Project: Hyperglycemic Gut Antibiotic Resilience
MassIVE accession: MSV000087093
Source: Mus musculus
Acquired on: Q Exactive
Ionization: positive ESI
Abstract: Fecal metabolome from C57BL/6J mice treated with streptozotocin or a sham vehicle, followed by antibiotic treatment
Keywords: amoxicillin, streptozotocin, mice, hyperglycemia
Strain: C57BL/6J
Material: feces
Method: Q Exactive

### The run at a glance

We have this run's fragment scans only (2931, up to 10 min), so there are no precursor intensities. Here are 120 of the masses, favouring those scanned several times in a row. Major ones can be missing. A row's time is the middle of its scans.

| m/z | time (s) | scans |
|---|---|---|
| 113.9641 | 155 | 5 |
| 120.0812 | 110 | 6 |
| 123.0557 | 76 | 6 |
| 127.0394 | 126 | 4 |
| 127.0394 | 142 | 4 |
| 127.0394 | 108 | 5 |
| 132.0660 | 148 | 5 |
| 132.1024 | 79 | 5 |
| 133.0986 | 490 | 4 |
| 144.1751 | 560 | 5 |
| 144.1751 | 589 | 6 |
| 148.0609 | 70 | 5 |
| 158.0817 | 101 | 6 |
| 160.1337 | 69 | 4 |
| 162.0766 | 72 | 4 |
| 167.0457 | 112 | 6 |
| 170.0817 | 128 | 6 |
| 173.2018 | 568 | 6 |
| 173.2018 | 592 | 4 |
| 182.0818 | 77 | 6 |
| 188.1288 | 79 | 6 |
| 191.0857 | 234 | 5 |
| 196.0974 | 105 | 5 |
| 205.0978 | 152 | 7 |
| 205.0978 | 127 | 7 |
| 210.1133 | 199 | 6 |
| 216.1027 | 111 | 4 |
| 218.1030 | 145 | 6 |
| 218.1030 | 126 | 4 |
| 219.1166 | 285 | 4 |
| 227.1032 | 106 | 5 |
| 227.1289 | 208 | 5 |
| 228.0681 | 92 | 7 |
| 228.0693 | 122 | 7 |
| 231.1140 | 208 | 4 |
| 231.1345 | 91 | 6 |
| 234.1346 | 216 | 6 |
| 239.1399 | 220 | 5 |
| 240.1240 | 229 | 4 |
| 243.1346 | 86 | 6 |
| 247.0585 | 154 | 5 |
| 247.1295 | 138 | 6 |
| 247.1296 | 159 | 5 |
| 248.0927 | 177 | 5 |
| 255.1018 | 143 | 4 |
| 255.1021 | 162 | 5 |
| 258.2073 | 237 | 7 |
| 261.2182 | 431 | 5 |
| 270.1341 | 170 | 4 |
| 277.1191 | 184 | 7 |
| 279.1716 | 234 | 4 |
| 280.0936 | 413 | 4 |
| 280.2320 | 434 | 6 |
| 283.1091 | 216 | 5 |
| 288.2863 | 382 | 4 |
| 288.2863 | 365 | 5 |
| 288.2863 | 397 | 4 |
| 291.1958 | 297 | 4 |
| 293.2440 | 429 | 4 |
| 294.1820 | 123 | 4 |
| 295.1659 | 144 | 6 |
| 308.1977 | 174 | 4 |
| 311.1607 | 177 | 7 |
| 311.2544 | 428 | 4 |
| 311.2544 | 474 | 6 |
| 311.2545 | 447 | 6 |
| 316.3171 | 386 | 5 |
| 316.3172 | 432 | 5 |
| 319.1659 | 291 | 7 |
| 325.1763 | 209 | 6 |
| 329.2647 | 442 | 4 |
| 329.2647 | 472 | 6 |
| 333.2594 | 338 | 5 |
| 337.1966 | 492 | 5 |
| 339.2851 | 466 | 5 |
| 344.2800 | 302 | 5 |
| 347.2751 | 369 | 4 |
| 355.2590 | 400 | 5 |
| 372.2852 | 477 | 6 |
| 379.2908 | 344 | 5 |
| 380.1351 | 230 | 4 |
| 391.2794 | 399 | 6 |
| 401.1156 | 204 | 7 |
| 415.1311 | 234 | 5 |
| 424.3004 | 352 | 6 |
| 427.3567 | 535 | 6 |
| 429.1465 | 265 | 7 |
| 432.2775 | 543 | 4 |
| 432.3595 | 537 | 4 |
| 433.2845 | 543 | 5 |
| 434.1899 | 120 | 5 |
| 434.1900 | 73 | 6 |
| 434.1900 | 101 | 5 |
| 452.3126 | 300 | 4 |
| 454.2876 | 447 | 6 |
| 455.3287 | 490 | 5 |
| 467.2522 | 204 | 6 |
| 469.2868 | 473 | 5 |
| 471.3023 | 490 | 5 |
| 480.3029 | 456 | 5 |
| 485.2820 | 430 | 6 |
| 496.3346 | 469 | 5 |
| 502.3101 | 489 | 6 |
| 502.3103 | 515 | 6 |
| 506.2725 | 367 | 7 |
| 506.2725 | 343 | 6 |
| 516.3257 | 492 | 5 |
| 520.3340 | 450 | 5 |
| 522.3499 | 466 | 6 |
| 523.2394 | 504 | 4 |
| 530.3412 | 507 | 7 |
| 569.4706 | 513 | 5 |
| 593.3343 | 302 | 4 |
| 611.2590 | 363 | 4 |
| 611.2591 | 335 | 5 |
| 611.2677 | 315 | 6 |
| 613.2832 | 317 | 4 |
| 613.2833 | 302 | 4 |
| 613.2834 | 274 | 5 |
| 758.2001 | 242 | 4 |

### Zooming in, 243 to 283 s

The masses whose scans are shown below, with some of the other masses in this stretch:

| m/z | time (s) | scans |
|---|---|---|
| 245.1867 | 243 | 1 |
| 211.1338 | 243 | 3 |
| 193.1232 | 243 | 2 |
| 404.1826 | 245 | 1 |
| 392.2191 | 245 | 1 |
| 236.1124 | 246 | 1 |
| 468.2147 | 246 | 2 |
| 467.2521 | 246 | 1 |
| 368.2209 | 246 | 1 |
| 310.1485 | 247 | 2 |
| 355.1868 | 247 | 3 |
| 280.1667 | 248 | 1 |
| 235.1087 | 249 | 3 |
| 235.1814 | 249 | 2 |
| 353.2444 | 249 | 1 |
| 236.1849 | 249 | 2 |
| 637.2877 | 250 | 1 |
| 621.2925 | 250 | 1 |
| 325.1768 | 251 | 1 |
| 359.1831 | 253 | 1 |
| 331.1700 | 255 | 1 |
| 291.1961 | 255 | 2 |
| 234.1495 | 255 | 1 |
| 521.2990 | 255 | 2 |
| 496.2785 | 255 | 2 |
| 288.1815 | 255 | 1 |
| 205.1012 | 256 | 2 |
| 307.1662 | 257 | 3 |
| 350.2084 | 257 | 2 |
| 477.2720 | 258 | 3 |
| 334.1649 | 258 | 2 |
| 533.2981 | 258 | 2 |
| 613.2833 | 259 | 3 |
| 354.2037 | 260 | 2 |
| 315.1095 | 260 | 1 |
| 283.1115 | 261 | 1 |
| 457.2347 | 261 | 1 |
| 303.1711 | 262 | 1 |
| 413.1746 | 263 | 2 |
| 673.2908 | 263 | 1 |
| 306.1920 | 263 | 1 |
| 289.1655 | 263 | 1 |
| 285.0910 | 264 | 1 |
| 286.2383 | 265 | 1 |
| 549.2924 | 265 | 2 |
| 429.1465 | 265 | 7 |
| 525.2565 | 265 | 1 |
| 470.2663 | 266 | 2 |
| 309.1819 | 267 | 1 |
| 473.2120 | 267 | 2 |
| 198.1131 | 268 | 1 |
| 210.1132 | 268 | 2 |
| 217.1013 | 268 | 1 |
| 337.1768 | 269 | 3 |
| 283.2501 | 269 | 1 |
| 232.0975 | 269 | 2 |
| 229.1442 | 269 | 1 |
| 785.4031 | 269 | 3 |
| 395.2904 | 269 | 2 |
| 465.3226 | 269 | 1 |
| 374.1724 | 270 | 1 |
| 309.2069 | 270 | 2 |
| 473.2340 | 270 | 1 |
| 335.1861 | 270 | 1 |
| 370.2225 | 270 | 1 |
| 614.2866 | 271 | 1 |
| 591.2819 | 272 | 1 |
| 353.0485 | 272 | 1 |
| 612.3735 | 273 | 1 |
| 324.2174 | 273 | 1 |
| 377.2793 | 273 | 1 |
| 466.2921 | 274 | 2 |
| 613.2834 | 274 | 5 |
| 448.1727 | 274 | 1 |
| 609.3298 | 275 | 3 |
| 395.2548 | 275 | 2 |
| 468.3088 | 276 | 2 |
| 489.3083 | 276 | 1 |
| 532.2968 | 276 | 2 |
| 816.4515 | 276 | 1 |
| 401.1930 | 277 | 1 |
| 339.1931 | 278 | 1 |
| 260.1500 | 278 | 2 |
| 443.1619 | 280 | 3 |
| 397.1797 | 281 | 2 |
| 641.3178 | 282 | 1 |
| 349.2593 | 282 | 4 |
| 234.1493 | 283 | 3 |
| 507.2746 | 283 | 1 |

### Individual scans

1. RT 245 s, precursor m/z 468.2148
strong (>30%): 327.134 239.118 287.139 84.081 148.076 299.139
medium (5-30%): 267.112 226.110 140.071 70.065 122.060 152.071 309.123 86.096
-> Formula candidates: C25H30N3O6+ 0.50. If right, neutral C25H29N3O6, [M+H]+. If C25H30N3O6+: fragments: 327.134 C18H19N2O4+, 309.123 C18H17N2O3+, 299.139 C17H19N2O3+, 287.139 C16H19N2O3+, 267.112 C16H15N2O2+, 239.118 C15H15N2O+, 152.071 C8H10NO2+, 148.076 C9H10NO+, 140.071 C7H10NO2+, 122.060 C7H8NO+, 86.096 C5H12N+, 84.081 C5H10N+, 70.065 C4H8N+. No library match.

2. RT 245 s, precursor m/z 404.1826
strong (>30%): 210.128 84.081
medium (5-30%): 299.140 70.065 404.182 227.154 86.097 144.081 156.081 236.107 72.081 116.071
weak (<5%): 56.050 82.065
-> Formula candidates: C20H26N3O6+ 0.65. If right, neutral C20H25N3O6, [M+H]+. If C20H26N3O6+: assigned product ions: 299.140 C17H19N2O3+, 236.107 C16H14NO+, 227.154 C15H19N2+, 210.128 C15H16N+, 156.081 C11H10N+, 144.081 C10H10N+, 116.071 C5H10NO2+, 86.097 C5H12N+, 84.081 C5H10N+, 82.065 C5H8N+, 72.081 C4H10N+, 70.065 C4H8N+, 56.050 C3H6N+. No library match.

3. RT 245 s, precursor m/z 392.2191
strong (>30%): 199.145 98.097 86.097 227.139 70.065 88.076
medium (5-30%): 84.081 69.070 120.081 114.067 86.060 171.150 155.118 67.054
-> Tentative composition C20H30N3O5+.
Assigned peaks:
227.139 C11H19N2O3+
199.145 C10H19N2O2+
171.150 C9H19N2O+
155.118 C8H15N2O+
120.081 C8H10N+
114.067 C4H8N3O+
98.097 C6H12N+
88.076 C4H10NO+
86.097 C5H12N+
86.060 C4H8NO+
84.081 C5H10N+
70.065 C4H8N+
69.070 C5H9+
67.054 C5H7+

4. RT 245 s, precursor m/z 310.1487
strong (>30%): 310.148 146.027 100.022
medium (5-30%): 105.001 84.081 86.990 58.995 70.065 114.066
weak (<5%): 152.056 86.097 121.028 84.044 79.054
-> Formula candidates: C16H24NO3S+ 0.52. If right, neutral C16H23NO3S, [M+H]+. If C16H24NO3S+: peaks explained: 146.027 C5H8NO2S+, 121.028 C7H5O2+, 105.001 C3H5O2S+, 100.022 C4H6NS+, 86.990 C3H3OS+, 86.097 C5H12N+, 84.081 C5H10N+, 84.044 C4H6NO+, 79.054 C6H7+, 70.065 C4H8N+, 58.995 C2H3S+. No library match.

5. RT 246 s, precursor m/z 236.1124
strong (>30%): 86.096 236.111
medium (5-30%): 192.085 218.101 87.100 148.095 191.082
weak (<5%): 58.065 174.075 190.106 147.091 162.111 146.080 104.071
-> Tentative composition C9H18NO6+. May be an in-source fragment.
Assigned peaks:
236.111 precursor
86.096 C5H12N+
58.065 C3H8N+

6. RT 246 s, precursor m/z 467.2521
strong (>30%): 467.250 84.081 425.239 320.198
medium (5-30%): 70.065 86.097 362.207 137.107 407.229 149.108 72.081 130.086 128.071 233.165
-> Tentative composition C22H35N4O7+. Class: Carboxylic acids and derivatives.
Assigned peaks:
467.250 precursor
425.239 C20H33N4O6+
407.229 C20H31N4O5+
362.207 C19H28N3O4+
320.198 C17H26N3O3+
233.165 C14H21N2O+
149.108 C9H13N2+
137.107 C8H13N2+
130.086 C6H12NO2+
128.071 C6H10NO2+
86.097 C5H12N+
84.081 C5H10N+
72.081 C4H10N+
70.065 C4H8N+

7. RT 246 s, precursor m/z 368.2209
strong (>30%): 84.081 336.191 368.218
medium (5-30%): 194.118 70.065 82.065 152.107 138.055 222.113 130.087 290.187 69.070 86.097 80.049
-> Low-mass fragments fit 152.107 C9H14NO+, 138.055 C7H8NO2+, 130.087 C6H12NO2+, 86.097 C5H12N+, 84.081 C5H10N+, 82.065 C5H8N+, 80.049 C5H6N+, 70.065 C4H8N+, 69.070 C5H9+. No formula scored well. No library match.

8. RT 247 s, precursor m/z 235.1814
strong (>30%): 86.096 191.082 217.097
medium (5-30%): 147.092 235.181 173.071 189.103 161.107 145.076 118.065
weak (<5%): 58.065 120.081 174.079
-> Likely formula C14H22N2O ([M+H]+, ion C14H23N2O+).

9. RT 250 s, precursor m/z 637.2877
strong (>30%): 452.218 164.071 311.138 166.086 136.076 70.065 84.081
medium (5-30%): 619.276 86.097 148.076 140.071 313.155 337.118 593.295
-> Likely formula C33H40N4O9 ([M+H]+, ion C33H41N4O9+). Class: Tetrapyrroles and derivatives.
Possible structures for C33H40N4O9 [M+H]+ (probability):
CC1=C(CCC(=O)O)C(=Cc2[nH]c(CC3NC(=O)C(C(O)CO)=C3C)c(C)c2CCC(=O)O)N=C1C=C1NC(=O)C(C)=C1CCO (in silico) (6%)
Cc1c(C=O)[nH]c(Cc2[nH]c3c(c2C)C(=O)C(C(=O)O)C3c2[nH]c(CC3NC(=O)C(CO)C3C)c(C)c2CCC(=O)O)c1CCO (in silico) (5%)
other (89%)
Assigned peaks:
619.276 C33H39N4O8+
452.218 C25H30N3O5+
337.118 C19H17N2O4+
313.155 C18H21N2O3+
311.138 C18H19N2O3+
166.086 C9H12NO2+
164.071 C9H10NO2+
148.076 C9H10NO+
140.071 C7H10NO2+
136.076 C8H10NO+
86.097 C5H12N+
84.081 C5H10N+
70.065 C4H8N+

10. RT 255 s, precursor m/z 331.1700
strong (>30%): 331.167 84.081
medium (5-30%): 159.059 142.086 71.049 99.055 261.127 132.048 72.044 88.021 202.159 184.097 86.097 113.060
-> Low-mass fragments fit 142.086 C7H12NO2+, 99.055 C4H7N2O+, 86.097 C5H12N+, 84.081 C5H10N+, 72.044 C3H6NO+, 71.049 C4H7O+. Formula candidates: C15H27N2O4S+ 0.30. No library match.

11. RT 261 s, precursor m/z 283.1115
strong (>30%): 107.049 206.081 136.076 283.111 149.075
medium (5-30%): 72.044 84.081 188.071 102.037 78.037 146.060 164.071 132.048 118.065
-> Ion formula C13H19N2O3S+; adduct and structure open.
Assigned peaks:
283.111 precursor
206.081 C11H12NO3+
188.071 C11H10NO2+
164.071 C9H10NO2+
149.075 C5H13N2OS+
146.060 C9H8NO+
136.076 C8H10NO+
132.048 C5H10NOS+
118.065 C8H8N+
107.049 C7H7O+
102.037 C4H8NS+
84.081 C5H10N+
78.037 C2H8NS+
72.044 C3H6NO+

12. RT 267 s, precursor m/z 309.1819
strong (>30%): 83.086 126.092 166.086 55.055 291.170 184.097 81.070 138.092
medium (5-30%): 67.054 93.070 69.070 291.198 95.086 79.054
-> Tentative composition C16H25N2O4+.
Assigned peaks:
291.170 C16H23N2O3+
184.097 C9H14NO3+
166.086 C9H12NO2+
138.092 C8H12NO+
126.092 C7H12NO+
95.086 C7H11+
93.070 C7H9+
83.086 C6H11+
81.070 C6H9+
79.054 C6H7+
69.070 C5H9+
67.054 C5H7+
55.055 C4H7+

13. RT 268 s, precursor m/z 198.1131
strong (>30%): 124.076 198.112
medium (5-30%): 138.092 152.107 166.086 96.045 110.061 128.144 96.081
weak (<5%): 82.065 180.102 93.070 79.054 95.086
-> Likely formula C10H15NO3 ([M+H]+, ion C10H16NO3+).
Assigned peaks:
198.112 precursor
180.102 C10H14NO2+
166.086 C9H12NO2+
152.107 C9H14NO+
138.092 C8H12NO+
124.076 C7H10NO+
110.061 C6H8NO+
96.081 C6H10N+
96.045 C5H6NO+
82.065 C5H8N+

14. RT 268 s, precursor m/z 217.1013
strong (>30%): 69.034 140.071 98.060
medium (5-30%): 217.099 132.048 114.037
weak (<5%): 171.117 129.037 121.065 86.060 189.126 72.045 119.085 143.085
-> Likely formula C9H16N2O2S ([M+H]+, ion C9H17N2O2S+). Class: Carboxylic acids and derivatives.
Assigned peaks:
217.099 precursor
140.071 C7H10NO2+
132.048 C5H10NOS+
129.037 C6H9OS+
121.065 C8H9O+
114.037 C5H8NS+
98.060 C5H8NO+
69.034 C4H5O+

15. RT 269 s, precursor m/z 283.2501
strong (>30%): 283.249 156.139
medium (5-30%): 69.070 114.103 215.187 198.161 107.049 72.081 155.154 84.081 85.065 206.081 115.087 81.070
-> Likely formula C15H30N4O ([M+H]+, ion C15H31N4O+).
Possible structures for C15H30N4O [M+H]+ (probability):
CC(C)=CCNC(=N)NCCCCNC(=O)CC(C)C (in silico) (12%)
other (88%)
Assigned peaks:
283.249 precursor
215.187 C10H23N4O+
198.161 C10H20N3O+
156.139 C9H18NO+
155.154 C9H19N2+
115.087 C5H11N2O+
114.103 C5H12N3+
107.049 C7H7O+
85.065 C5H9O+
84.081 C5H10N+
81.070 C6H9+
72.081 C4H10N+
69.070 C5H9+

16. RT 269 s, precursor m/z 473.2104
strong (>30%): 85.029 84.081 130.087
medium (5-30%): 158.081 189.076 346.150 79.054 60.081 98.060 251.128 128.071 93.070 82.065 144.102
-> Low-mass fragments fit 158.081 C7H12NO3+, 144.102 C7H14NO2+, 130.087 C6H12NO2+, 128.071 C6H10NO2+, 98.060 C5H8NO+, 93.070 C7H9+, 85.029 C4H5O2+, 84.081 C5H10N+, 82.065 C5H8N+, 79.054 C6H7+, 60.081 C3H10N+. No formula scored well. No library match.

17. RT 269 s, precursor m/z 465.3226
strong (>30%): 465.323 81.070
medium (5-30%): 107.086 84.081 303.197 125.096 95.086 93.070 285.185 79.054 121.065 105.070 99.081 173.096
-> Low-mass fragments fit 125.096 C8H13O+, 121.065 C8H9O+, 107.086 C8H11+, 105.070 C8H9+, 99.081 C6H11O+, 95.086 C7H11+, 93.070 C7H9+, 84.081 C5H10N+, 81.070 C6H9+, 79.054 C6H7+. No formula scored well. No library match.

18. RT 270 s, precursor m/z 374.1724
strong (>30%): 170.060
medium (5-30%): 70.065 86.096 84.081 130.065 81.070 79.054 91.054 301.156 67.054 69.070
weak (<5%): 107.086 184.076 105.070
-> Tentative composition C19H24N3O5+.
Assigned peaks:
301.156 C17H21N2O3+
184.076 C12H10NO+
170.060 C11H8NO+
130.065 C9H8N+
107.086 C8H11+
105.070 C8H9+
91.054 C7H7+
86.096 C5H12N+
84.081 C5H10N+
81.070 C6H9+
79.054 C6H7+
70.065 C4H8N+
69.070 C5H9+
67.054 C5H7+

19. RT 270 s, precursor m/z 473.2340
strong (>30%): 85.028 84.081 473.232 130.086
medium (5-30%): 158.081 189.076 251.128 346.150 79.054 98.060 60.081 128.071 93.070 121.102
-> Tentative composition C22H37N2O7S+. A better scan would help confirm this.
Assigned peaks:
473.232 precursor
251.128 C14H19O4+
189.076 C8H13O5+
158.081 C7H12NO3+
130.086 C6H12NO2+
128.071 C6H10NO2+
121.102 C9H13+
98.060 C5H8NO+
93.070 C7H9+
85.028 C4H5O2+
84.081 C5H10N+
79.054 C6H7+
60.081 C3H10N+

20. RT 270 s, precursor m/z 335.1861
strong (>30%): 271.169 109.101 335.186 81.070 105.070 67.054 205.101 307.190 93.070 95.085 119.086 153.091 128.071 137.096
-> Neutral losses: CO to 307.190, CH2O2 + H2O to 271.169. Low-mass fragments fit 137.096 C9H13O+, 128.071 C6H10NO2+, 119.086 C9H11+, 109.101 C8H13+, 105.070 C8H9+, 95.085 C7H11+, 93.070 C7H9+, 81.070 C6H9+, 67.054 C5H7+. No formula scored well. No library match.

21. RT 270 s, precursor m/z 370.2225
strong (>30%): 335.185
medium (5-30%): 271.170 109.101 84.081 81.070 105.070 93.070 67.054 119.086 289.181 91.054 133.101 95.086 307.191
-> Likely formula C19H28O6 ([M+NH4]+, ion C19H32NO6+).
Assigned peaks:
335.185 C19H27O5+
307.191 C18H27O4+
289.181 C18H25O3+
271.170 C18H23O2+
133.101 C10H13+
119.086 C9H11+
109.101 C8H13+
105.070 C8H9+
95.086 C7H11+
93.070 C7H9+
91.054 C7H7+
81.070 C6H9+
67.054 C5H7+

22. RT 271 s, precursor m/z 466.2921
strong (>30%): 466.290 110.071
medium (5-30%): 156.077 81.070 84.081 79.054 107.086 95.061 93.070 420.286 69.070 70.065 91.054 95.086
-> Neutral losses: CH2O2 to 420.286. Formula candidates: C24H40N3O6+ 0.90. If right, neutral C24H39N3O6, [M+H]+. If C24H40N3O6+: fragments: 420.286 C23H38N3O4+, 156.077 C6H10N3O2+, 110.071 C5H8N3+, 107.086 C8H11+, 95.086 C7H11+, 95.061 C5H7N2+, 93.070 C7H9+, 91.054 C7H7+, 84.081 C5H10N+, 81.070 C6H9+, 79.054 C6H7+, 70.065 C4H8N+, 69.070 C5H9+. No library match.

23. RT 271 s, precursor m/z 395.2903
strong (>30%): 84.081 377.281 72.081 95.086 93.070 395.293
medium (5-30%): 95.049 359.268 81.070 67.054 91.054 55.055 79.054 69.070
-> Neutral losses: 2 H2O to 359.268. Formula candidates: C22H39N2O4+ 0.89. If right, neutral C22H38N2O4, [M+H]+. If C22H39N2O4+: assigned ions: 377.281 C22H37N2O3+, 95.086 C7H11+, 95.049 C6H7O+, 93.070 C7H9+, 91.054 C7H7+, 84.081 C5H10N+, 81.070 C6H9+, 79.054 C6H7+, 72.081 C4H10N+, 69.070 C5H9+, 67.054 C5H7+, 55.055 C4H7+. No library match. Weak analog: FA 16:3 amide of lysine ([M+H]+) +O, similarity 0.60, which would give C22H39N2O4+.

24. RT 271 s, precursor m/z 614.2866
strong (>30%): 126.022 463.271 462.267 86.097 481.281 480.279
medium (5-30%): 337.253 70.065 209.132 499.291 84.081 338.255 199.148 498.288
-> Tentatively 3-Sulfocholyltaurine, CC(CCC(=O)NCCS(=O)(=O)O)C1CCC2C3C(O)CC4CC(OS(=O)(=O)O)CCC4(C)C3CC(O)C12C or a related isomer (C26H45NO10S2, [M+NH4]+). Class: Steroids and steroid derivatives. The selected precursor is its M+1 isotope peak.

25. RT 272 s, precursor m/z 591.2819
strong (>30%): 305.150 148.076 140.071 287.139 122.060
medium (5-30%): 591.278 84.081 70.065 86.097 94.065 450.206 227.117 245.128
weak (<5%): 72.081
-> Tentative composition C32H39N4O7+.
Assigned peaks:
591.278 precursor
450.206 C30H28NO3+
305.150 C16H21N2O4+
287.139 C16H19N2O3+
245.128 C14H17N2O2+
227.117 C14H15N2O+
148.076 C9H10NO+
140.071 C7H10NO2+
122.060 C7H8NO+
94.065 C6H8N+
86.097 C5H12N+
84.081 C5H10N+
72.081 C4H10N+
70.065 C4H8N+

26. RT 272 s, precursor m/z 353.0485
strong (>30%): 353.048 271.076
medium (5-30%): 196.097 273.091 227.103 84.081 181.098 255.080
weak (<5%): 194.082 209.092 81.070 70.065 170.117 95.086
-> Neutral losses: SO3 to 273.091. Formula candidates: C11H17N2O7S2+ 0.81. If right, neutral C11H16N2O7S2, [M+H]+. If C11H17N2O7S2+: fragment formulas: 273.091 C11H17N2O4S+, 271.076 C11H15N2O4S+, 255.080 C11H15N2O3S+, 227.103 C10H15N2O4+, 209.092 C10H13N2O3+, 196.097 C10H14NO3+, 194.082 C10H12NO3+, 181.098 C9H13N2O2+, 170.117 C9H16NO2+, 95.086 C7H11+, 84.081 C5H10N+, 81.070 C6H9+, 70.065 C4H8N+. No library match.

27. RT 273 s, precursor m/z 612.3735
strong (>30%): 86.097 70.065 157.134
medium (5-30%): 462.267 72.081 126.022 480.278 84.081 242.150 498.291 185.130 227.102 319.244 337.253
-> Low-mass fragments fit 86.097 C5H12N+, 84.081 C5H10N+, 72.081 C4H10N+, 70.065 C4H8N+. No formula scored well. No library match.

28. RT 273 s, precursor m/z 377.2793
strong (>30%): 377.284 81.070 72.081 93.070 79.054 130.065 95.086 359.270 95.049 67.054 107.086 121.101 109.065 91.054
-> Formula candidates: C22H37N2O3+ 0.82. If right, neutral C22H36N2O3, [M+H]+. If C22H37N2O3+: assigned product ions: 359.270 C22H35N2O2+, 130.065 C9H8N+, 121.101 C9H13+, 109.065 C7H9O+, 107.086 C8H11+, 95.086 C7H11+, 95.049 C6H7O+, 93.070 C7H9+, 91.054 C7H7+, 81.070 C6H9+, 79.054 C6H7+, 72.081 C4H10N+, 67.054 C5H7+. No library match.

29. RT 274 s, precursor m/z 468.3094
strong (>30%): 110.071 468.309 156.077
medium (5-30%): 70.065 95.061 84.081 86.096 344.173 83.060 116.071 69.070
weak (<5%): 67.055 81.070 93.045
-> Tentative composition C24H42N3O6+. Class: Carboxylic acids and derivatives.
Assigned peaks:
468.309 precursor
156.077 C6H10N3O2+
116.071 C5H10NO2+
110.071 C5H8N3+
95.061 C5H7N2+
93.045 C5H5N2+
86.096 C5H12N+
84.081 C5H10N+
83.060 C4H7N2+
81.070 C6H9+
70.065 C4H8N+
69.070 C5H9+
67.055 C5H7+

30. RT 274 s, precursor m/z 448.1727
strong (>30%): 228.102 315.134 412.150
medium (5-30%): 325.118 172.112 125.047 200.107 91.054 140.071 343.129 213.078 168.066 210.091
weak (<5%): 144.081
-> Formula only (level 4): C21H25N3O8, [M+H]+.
Assigned peaks:
412.150 C21H22N3O6+
343.129 C18H19N2O5+
325.118 C18H17N2O4+
315.134 C17H19N2O4+
228.102 C14H14NO2+
210.091 C14H12NO+
200.107 C13H14NO+
172.112 C12H14N+
168.066 C8H10NO3+
144.081 C10H10N+
140.071 C7H10NO2+
125.047 C6H7NO2+•
91.054 C7H7+

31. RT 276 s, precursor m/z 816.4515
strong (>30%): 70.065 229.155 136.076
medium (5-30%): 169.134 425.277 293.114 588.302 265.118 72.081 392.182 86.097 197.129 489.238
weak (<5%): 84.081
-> Likely formula C40H61N7O11 ([M+H]+, ion C40H62N7O11+). Class: Carboxylic acids and derivatives.
Assigned peaks:
489.238 C29H33N2O5+
425.277 C21H37N4O5+
265.118 C13H17N2O4+
229.155 C11H21N2O3+
197.129 C10H17N2O2+
169.134 C9H17N2O+
136.076 C8H10NO+
86.097 C5H12N+
84.081 C5H10N+
72.081 C4H10N+
70.065 C4H8N+

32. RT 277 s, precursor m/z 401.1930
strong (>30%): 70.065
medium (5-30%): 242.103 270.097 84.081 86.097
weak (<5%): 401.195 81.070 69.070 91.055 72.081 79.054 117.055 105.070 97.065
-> Formula candidates: C18H29N2O8+ 0.52. If C18H29N2O8+: fragments: 270.097 C12H16NO6+, 242.103 C11H16NO5+, 86.097 C5H12N+, 84.081 C5H10N+, 70.065 C4H8N+. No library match.

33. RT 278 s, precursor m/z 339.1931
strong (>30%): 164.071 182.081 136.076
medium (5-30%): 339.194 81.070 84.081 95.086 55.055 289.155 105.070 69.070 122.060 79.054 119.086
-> Tentative composition C17H27N2O5+. Another ion of the same compound would help confirm this.
Assigned peaks:
339.194 precursor
289.155 C16H21N2O3+
182.081 C9H12NO3+
164.071 C9H10NO2+
136.076 C8H10NO+
122.060 C7H8NO+
119.086 C9H11+
105.070 C8H9+
95.086 C7H11+
84.081 C5H10N+
81.070 C6H9+
79.054 C6H7+
69.070 C5H9+
55.055 C4H7+

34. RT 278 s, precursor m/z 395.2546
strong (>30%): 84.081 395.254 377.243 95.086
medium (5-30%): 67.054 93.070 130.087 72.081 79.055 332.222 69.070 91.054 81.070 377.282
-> Tentative composition C21H35N2O5+. A better scan would help confirm this.
Assigned peaks:
395.254 precursor
377.243 C21H33N2O4+
332.222 C20H30NO3+
130.087 C6H12NO2+
95.086 C7H11+
93.070 C7H9+
91.054 C7H7+
84.081 C5H10N+
81.070 C6H9+
79.055 C6H7+
72.081 C4H10N+
69.070 C5H9+
67.054 C5H7+

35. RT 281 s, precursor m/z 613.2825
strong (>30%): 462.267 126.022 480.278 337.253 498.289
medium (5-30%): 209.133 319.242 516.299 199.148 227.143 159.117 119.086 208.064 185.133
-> Tentatively 3-Sulfocholyltaurine, CC(CCC(=O)NCCS(=O)(=O)O)C1CCC2C3C(O)CC4CC(OS(=O)(=O)O)CCC4(C)C3CC(O)C12C or a related isomer (C26H45NO10S2, [M+NH4]+).
Possible structures for C26H45NO10S2 [M+NH4]+ (probability):
3-Sulfocholyltaurine, CC(CCC(=O)NCCS(=O)(=O)O)C1CCC2C3C(O)CC4CC(OS(=O)(=O)O)CCC4(C)C3CC(O)C12C (26%)
CC(CCC(=O)NCCS(=O)(=O)O)C1CCC2C3C(OS(=O)(=O)O)CC4CC(O)CCC4(C)C3CC(O)C12C (16%)
other (58%)
Assigned peaks:
516.299 C26H46NO7S+
227.143 C16H19O+
208.064 C7H14NO4S+
199.148 C15H19+
185.133 C14H17+
159.117 C12H15+
126.022 C2H8NO3S+
119.086 C9H11+

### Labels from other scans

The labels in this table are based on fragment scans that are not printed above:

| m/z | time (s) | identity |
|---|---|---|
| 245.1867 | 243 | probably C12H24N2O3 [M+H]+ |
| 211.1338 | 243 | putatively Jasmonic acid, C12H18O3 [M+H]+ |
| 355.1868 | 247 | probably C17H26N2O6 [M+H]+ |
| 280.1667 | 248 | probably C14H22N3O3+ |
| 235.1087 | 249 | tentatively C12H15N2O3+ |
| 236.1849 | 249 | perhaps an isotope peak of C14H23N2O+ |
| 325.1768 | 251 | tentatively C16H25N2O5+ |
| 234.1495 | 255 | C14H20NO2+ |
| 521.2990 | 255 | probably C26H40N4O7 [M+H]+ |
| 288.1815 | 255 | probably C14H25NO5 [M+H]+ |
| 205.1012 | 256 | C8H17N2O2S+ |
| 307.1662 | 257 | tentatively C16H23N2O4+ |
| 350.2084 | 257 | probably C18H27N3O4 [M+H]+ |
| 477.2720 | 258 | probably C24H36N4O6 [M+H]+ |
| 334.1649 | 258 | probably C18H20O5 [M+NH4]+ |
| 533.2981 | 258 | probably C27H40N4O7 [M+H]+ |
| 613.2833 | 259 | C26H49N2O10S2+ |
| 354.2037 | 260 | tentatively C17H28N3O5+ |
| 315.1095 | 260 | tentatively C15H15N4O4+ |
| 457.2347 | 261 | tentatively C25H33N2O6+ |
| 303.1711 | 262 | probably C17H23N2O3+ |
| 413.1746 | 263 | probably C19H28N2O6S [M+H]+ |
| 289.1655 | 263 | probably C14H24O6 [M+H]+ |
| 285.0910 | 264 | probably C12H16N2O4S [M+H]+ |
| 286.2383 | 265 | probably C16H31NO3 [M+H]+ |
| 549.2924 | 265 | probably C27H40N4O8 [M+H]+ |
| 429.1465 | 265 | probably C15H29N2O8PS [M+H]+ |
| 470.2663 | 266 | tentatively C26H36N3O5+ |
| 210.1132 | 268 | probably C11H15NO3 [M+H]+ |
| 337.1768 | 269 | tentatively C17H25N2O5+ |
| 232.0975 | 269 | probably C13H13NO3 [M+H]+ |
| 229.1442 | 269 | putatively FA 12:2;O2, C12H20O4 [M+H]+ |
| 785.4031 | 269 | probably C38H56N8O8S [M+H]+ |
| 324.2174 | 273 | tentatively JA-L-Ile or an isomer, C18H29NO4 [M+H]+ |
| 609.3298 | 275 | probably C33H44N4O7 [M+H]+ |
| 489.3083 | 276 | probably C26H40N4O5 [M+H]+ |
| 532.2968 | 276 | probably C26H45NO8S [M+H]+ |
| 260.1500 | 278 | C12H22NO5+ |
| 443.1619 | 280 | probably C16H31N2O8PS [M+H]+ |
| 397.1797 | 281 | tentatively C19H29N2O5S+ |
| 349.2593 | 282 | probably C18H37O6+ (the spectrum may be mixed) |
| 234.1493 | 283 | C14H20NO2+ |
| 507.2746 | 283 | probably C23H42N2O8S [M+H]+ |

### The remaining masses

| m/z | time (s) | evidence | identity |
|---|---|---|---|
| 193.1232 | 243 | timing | probably [M+H-H2O]+ of the molecule that gives 211.1338 (putatively Jasmonic acid) |
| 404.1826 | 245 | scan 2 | unknown |
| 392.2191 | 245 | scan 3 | tentatively C20H30N3O5+ |
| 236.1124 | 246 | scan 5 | tentatively C9H18NO6+ |
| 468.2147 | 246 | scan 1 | unknown |
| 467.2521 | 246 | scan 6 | tentatively C22H35N4O7+ |
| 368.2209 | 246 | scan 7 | unknown |
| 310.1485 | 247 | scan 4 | unknown |
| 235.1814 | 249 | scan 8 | probably C14H22N2O [M+H]+ |
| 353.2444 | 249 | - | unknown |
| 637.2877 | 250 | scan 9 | probably C33H40N4O9 [M+H]+ |
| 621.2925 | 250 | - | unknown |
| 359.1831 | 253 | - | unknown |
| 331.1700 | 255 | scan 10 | unknown |
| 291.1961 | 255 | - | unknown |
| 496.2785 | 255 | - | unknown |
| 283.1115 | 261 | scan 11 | C13H19N2O3S+ |
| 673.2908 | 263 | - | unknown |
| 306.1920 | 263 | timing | probably [M+NH4]+ of the molecule that gives 289.1655 (C14H24O6) |
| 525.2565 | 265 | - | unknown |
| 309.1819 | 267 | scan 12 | tentatively C16H25N2O4+ |
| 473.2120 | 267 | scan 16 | unknown |
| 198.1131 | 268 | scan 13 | probably C10H15NO3 [M+H]+ |
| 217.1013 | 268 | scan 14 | probably C9H16N2O2S [M+H]+ |
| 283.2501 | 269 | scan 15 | probably C15H30N4O [M+H]+ |
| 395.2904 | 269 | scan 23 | unknown |
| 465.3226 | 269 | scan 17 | unknown |
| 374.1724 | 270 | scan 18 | tentatively C19H24N3O5+ |
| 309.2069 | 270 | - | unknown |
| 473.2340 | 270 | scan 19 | tentatively C22H37N2O7S+ |
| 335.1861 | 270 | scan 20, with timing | probably [M+H-H2O]+ of the molecule that gives 370.2225 (C19H28O6) |
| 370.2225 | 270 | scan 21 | probably C19H28O6 [M+NH4]+ |
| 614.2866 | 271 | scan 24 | perhaps an isotope peak of C26H49N2O10S2+ |
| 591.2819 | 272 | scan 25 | tentatively C32H39N4O7+ |
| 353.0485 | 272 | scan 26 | unknown |
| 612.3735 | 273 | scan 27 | unknown |
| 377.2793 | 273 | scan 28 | unknown |
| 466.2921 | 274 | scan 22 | unknown |
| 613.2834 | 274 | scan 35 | tentatively 3-Sulfocholyltaurine or an isomer, C26H45NO10S2 [M+NH4]+ |
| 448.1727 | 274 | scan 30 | probably C21H25N3O8 [M+H]+ |
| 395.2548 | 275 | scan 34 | tentatively C21H35N2O5+ |
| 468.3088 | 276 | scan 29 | tentatively C24H42N3O6+ |
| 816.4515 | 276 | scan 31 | probably C40H61N7O11 [M+H]+ |
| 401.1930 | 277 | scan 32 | unknown |
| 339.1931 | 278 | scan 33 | tentatively C17H27N2O5+ |
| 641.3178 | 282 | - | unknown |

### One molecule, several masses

- At 243 s, 2 masses probably come from one molecule, putatively Jasmonic acid (C12H18O3): 211.1338 [M+H]+ and 193.1232 [M+H-H2O]+.
- At 263 s, 2 masses probably come from one molecule, C14H24O6: 289.1655 [M+H]+ and 306.1920 [M+NH4]+.
- At 270 s, 2 masses probably come from one molecule, C19H28O6: 370.2225 [M+NH4]+ and 335.1861 [M+H-H2O]+.